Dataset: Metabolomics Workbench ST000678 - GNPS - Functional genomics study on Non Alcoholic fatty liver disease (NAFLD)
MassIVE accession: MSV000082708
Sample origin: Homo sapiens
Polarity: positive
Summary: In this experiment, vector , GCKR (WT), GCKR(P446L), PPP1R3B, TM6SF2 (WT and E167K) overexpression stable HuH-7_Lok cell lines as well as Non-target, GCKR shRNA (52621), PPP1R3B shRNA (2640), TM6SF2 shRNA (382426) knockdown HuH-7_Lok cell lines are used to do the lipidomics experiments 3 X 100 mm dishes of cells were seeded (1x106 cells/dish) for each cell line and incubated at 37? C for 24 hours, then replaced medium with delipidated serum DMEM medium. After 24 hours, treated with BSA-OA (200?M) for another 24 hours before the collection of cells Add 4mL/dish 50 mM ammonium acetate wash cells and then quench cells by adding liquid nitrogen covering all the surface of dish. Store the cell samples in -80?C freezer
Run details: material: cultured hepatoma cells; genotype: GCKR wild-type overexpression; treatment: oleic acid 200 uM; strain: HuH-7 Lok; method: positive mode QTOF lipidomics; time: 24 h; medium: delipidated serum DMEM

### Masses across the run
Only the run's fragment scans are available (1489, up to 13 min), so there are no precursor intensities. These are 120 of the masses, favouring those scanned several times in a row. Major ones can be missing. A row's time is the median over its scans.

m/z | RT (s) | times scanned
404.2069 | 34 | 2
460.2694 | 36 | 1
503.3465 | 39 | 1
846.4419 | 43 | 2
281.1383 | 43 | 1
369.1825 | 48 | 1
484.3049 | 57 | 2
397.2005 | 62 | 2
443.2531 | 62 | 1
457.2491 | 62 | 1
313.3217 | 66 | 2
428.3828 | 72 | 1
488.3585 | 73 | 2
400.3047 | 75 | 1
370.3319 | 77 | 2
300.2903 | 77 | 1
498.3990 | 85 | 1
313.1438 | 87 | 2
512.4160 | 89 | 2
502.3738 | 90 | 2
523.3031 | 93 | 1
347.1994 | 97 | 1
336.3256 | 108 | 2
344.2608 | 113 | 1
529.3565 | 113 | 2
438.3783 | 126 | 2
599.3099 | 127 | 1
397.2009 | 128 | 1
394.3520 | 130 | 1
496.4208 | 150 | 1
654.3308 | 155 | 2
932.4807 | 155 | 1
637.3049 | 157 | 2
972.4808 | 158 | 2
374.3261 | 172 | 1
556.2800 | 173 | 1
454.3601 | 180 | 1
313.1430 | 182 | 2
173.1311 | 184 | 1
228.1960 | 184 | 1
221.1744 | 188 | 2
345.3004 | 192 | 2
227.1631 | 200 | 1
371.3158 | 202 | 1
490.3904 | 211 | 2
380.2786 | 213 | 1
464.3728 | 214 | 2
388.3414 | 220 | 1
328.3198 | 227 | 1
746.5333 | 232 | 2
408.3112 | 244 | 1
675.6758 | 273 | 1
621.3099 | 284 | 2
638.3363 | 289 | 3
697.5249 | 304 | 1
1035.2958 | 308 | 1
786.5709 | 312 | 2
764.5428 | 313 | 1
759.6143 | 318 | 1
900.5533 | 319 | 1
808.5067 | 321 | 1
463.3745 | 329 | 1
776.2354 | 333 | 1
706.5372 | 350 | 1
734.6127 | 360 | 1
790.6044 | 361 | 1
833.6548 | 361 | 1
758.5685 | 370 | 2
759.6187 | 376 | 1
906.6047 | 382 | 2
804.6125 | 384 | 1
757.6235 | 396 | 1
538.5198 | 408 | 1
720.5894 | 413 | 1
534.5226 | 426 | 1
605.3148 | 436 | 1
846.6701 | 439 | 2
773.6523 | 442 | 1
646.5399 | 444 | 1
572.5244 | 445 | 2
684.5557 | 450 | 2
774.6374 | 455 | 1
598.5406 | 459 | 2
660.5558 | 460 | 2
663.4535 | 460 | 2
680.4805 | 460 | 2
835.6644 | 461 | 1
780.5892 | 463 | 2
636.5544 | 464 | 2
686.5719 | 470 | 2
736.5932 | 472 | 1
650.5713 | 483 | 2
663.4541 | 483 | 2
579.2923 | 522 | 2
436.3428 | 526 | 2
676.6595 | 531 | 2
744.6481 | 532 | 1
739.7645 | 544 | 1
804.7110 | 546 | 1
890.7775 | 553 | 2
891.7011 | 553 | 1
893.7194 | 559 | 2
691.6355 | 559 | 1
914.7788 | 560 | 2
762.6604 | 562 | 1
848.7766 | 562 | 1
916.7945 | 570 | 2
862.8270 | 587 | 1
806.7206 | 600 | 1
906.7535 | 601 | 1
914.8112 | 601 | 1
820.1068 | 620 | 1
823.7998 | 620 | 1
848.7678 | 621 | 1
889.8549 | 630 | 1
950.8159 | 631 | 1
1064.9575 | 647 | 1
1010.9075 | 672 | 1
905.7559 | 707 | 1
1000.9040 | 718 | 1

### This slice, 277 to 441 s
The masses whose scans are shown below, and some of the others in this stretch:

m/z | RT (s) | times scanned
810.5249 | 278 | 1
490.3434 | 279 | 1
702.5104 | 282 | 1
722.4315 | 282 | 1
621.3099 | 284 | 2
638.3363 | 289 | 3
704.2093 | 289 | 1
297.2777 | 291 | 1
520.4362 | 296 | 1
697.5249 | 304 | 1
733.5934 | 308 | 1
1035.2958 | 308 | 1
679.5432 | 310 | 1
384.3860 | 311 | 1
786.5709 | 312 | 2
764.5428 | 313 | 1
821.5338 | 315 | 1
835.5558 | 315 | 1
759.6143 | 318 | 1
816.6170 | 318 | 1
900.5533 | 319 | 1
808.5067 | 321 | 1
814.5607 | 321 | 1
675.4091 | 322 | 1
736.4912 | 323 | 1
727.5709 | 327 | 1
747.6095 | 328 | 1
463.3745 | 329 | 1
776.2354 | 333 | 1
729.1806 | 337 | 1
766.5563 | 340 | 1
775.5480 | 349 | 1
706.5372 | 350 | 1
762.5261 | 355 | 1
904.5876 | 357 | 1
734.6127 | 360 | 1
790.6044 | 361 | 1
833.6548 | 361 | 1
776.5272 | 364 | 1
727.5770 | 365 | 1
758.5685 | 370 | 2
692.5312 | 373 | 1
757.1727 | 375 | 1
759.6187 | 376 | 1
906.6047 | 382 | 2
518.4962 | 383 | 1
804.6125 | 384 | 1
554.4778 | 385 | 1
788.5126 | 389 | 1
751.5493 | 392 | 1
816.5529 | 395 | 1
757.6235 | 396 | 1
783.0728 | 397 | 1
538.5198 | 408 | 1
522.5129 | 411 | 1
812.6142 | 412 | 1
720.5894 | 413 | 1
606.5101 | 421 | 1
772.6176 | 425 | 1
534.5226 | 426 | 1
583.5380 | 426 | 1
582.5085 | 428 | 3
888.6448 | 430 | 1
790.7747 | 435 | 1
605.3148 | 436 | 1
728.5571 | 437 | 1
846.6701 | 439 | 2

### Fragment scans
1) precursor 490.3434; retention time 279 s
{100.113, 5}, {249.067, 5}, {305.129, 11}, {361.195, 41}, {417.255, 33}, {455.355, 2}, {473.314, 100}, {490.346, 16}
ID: Tentative composition C29H49NO3P+.

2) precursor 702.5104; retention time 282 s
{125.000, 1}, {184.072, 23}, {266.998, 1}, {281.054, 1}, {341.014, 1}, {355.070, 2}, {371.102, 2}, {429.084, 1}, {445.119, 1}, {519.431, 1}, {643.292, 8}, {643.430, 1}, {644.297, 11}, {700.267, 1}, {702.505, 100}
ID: C38H73NO8P+; most likely C38H72NO8P as [M+H]+. No structure assigned. A better scan would help confirm this. Estimated probability 0.70.
Peak assignments: 184.072 C5H15NO4P+; 702.505 C38H73NO8P+ (precursor)

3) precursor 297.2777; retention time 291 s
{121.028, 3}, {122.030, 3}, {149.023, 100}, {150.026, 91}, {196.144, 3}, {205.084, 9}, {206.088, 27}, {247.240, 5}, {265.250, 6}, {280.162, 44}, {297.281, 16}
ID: Tentative composition C19H37O2+. The call may need more than this one scan. Some main peaks are unassigned, so the spectrum may be mixed.

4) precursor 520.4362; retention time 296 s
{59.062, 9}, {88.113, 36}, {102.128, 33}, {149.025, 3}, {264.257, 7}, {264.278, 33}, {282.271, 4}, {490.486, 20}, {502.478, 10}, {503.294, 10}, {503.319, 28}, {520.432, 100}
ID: By mass alone: 102.128 C6H16N+, 88.113 C5H14N+.

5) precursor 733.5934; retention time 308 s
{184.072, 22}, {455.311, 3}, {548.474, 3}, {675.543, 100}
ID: Ranked ion formulas (unconfirmed): C40H81N2O9+ 0.16.

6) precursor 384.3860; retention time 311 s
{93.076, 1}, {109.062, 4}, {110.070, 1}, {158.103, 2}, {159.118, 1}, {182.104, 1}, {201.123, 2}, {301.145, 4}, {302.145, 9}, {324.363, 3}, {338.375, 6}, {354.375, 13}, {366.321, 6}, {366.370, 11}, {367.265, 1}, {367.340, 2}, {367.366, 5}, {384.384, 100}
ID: Losses from the precursor: CH2O to 354.375.

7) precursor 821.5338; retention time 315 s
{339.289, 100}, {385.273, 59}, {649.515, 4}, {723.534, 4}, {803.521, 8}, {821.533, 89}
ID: Tentative composition C46H78O10P+.
Peak assignments: 339.289 C21H39O3+; 803.521 C46H76O9P+; 821.533 C46H78O10P+ (precursor)

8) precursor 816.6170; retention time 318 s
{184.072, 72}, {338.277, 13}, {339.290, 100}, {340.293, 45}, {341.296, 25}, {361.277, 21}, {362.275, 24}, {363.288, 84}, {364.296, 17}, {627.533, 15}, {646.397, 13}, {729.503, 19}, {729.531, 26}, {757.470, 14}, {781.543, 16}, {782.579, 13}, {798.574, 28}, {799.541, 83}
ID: Tentative composition C45H87NO9P+. A better scan would help confirm this. Estimated probability 0.72.
Peak assignments: 184.072 C5H15NO4P+; 339.290 C21H39O3+; 363.288 C23H39O3+; 364.296 C19H43NO3P+; 729.503 C40H74O9P+; 729.531 C40H76NO8P+•; 782.579 C45H83O8P+•; 798.574 C45H83O9P+•

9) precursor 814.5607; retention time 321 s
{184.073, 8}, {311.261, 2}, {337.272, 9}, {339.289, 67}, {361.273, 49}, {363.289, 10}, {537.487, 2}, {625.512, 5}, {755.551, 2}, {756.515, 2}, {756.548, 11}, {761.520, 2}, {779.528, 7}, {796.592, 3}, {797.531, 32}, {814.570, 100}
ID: Losses from the precursor: NH3 to 797.531, H2O + NH3 to 779.528. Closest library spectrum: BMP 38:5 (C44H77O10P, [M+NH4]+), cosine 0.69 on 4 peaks; too weak to name it.

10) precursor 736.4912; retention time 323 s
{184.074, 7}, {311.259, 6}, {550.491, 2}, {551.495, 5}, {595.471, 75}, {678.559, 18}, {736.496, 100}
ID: The ion is C41H71NO8P+.

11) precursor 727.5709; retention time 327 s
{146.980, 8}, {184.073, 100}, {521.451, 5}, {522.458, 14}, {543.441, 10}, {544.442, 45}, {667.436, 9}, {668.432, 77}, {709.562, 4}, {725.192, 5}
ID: Tentative composition C41H80N2O6P+. A better scan would help confirm this.

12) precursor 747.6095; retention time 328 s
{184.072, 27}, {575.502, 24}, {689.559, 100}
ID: Ranked ion formulas (unconfirmed): C41H83N2O9+ 0.17.

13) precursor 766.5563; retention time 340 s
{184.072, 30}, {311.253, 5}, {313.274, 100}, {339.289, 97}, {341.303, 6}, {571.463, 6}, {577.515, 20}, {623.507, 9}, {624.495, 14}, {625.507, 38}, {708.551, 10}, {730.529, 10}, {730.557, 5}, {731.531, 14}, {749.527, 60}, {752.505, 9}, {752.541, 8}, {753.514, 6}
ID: Tentative composition C40H81NO10P+. A better scan would help confirm this. Estimated probability 0.88.
Peak assignments: 184.072 C5H15NO4P+; 313.274 C19H37O3+; 339.289 C21H39O3+; 341.303 C21H41O3+; 624.495 C33H71NO7P+; 625.507 C37H69O7+; 708.551 C38H79NO8P+; 752.541 C39H79NO10P+

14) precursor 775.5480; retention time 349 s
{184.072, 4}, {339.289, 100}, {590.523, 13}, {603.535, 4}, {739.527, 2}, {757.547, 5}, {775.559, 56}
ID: Tentative composition C42H80O10P+.
Peak assignments: 339.289 C21H39O3+; 590.523 C38H70O4+•

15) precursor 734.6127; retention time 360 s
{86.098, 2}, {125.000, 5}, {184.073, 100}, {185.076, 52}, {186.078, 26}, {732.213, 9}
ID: Ranked ion formulas (unconfirmed): C40H85N3O6P+ 0.13.

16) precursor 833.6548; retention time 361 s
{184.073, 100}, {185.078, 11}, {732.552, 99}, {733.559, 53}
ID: Tentative composition C49H90N2O6P+. Estimated probability 0.64.
Peak assignments: 184.073 C5H15NO4P+; 732.552 C43H77N2O5P+•; 733.559 C43H78N2O5P+

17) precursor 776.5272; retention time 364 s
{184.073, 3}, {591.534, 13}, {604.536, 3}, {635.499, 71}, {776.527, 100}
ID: The ion is C44H75NO8P+.

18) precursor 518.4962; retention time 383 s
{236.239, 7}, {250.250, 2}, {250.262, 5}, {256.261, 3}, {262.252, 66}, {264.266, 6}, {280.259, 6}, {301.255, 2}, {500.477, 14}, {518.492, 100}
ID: C34H64NO2+; most likely C34H65NO3 as [M+H-H2O]+. No structure assigned. A better scan would help confirm this. Estimated probability 0.88.
Peak assignments: 236.239 C16H30N+; 262.252 C18H32N+; 518.492 C34H64NO2+ (precursor)

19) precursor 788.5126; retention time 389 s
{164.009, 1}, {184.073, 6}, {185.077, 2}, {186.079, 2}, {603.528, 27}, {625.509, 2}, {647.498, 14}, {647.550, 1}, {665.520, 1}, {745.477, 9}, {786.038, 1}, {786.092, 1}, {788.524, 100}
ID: Tentative composition C43H76NNaO8P+. Estimated probability 0.66.
Peak assignments: 164.009 C2H8NNaO4P+; 745.477 C41H71NaO8P+; 788.524 C43H76NNaO8P+ (precursor)

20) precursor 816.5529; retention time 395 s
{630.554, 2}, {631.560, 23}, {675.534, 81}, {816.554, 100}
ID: Tentative composition C47H79NO8P+. Estimated probability 0.60.
Peak assignments: 675.534 C45H71O4+; 816.554 C47H79NO8P+ (precursor)

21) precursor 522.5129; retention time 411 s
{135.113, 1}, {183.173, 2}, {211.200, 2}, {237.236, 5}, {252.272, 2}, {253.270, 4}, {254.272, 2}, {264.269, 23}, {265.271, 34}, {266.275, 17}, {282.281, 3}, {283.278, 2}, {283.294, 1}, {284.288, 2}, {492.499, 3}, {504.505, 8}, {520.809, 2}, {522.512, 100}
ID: Tentative composition C34H66NO2+. What was isolated is the M+2 isotope of that ion.

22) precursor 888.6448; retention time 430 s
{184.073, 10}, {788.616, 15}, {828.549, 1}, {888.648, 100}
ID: A weak lead: PC 44:7, C52H90NO8P, [M+H]+. Estimated probability 0.64.
Peak assignments: 184.073 C5H15NO4P+; 888.648 C52H91NO8P+ (precursor)

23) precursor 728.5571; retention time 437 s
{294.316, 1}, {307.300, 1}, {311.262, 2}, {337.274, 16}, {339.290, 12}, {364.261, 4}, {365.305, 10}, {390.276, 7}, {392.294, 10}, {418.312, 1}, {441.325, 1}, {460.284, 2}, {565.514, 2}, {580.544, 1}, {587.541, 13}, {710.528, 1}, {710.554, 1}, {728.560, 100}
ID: C41H79NO7P+; most likely C41H78NO7P as [M+H]+. No structure assigned. Estimated probability 0.97.
Peak assignments: 294.316 C20H40N+; 307.300 C21H39O+; 311.262 C22H33N+•; 337.274 C21H37O3+; 339.290 C21H39O3+; 364.261 C18H39NO4P+; 365.305 C23H41O3+; 390.276 C20H41NO4P+; 460.284 C23H43NO6P+; 580.544 C40H70NO+; 587.541 C39H71O3+; 728.560 C41H79NO7P+ (precursor)

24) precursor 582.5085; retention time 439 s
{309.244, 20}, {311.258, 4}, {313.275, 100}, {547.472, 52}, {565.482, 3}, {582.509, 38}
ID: Level 3: DG 16:0_16:2 | C35H64O5 | [M+NH4]+.
Peak assignments: 309.244 C19H33O3+; 313.275 C19H37O3+; 547.472 C35H63O4+; 582.509 C35H68NO5+ (precursor)

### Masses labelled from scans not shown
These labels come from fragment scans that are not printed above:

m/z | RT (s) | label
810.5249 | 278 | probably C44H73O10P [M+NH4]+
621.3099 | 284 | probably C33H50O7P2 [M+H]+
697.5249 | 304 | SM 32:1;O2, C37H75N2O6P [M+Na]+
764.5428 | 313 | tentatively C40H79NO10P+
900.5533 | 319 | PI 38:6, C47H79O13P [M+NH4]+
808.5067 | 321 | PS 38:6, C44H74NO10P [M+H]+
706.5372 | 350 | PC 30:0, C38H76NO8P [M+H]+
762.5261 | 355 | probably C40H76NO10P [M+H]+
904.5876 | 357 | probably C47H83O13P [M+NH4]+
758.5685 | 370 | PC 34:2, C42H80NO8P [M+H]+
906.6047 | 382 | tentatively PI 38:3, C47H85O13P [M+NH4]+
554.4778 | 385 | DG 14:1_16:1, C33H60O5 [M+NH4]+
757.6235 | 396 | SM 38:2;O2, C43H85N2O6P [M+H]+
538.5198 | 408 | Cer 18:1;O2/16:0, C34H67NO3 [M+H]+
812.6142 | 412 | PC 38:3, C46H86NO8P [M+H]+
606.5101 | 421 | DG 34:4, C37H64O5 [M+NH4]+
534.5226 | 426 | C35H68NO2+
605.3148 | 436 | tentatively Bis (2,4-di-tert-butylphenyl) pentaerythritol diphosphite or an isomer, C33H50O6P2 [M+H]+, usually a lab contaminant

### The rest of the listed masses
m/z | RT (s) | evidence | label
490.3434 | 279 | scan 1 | tentatively C29H49NO3P+
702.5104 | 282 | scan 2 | probably C38H72NO8P [M+H]+
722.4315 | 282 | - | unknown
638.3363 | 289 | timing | probably [M+NH4]+ of the molecule that gives 621.3099 (C33H50O7P2)
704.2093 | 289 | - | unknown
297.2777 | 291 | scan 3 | tentatively C19H37O2+ (the spectrum may be mixed)
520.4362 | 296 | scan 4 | unknown
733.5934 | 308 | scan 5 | unknown
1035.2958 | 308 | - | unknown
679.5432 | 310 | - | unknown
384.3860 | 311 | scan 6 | unknown
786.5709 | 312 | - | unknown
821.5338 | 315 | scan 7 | tentatively C46H78O10P+
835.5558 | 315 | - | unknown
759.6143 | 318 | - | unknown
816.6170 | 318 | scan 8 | tentatively C45H87NO9P+
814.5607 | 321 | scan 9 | unknown
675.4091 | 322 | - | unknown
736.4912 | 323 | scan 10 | probably C41H71NO8P+
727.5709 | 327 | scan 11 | tentatively C41H80N2O6P+
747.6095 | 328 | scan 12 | unknown
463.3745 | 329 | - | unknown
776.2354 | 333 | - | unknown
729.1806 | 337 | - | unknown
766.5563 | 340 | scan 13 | tentatively C40H81NO10P+
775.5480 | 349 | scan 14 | tentatively C42H80O10P+
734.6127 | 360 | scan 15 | unknown
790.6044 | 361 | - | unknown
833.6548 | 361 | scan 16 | tentatively C49H90N2O6P+
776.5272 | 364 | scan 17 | probably C44H75NO8P+
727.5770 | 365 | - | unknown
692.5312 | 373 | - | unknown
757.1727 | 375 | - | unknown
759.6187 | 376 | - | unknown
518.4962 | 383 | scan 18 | probably C34H65NO3 [M+H-H2O]+
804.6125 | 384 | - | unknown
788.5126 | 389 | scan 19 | tentatively C43H76NNaO8P+
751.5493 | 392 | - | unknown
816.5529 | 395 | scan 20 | tentatively C47H79NO8P+
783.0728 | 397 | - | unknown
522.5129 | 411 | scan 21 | perhaps an isotope peak of C34H66NO2+
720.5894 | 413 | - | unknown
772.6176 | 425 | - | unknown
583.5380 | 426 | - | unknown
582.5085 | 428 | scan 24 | DG 16:0_16:2, C35H64O5 [M+NH4]+
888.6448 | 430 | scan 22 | tentatively PC 44:7, C52H90NO8P [M+H]+
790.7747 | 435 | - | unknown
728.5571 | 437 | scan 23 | probably C41H78NO7P [M+H]+
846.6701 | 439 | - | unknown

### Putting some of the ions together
- At 284 s, 2 masses probably come from one molecule, C33H50O7P2: 621.3099 [M+H]+ and 638.3363 [M+NH4]+.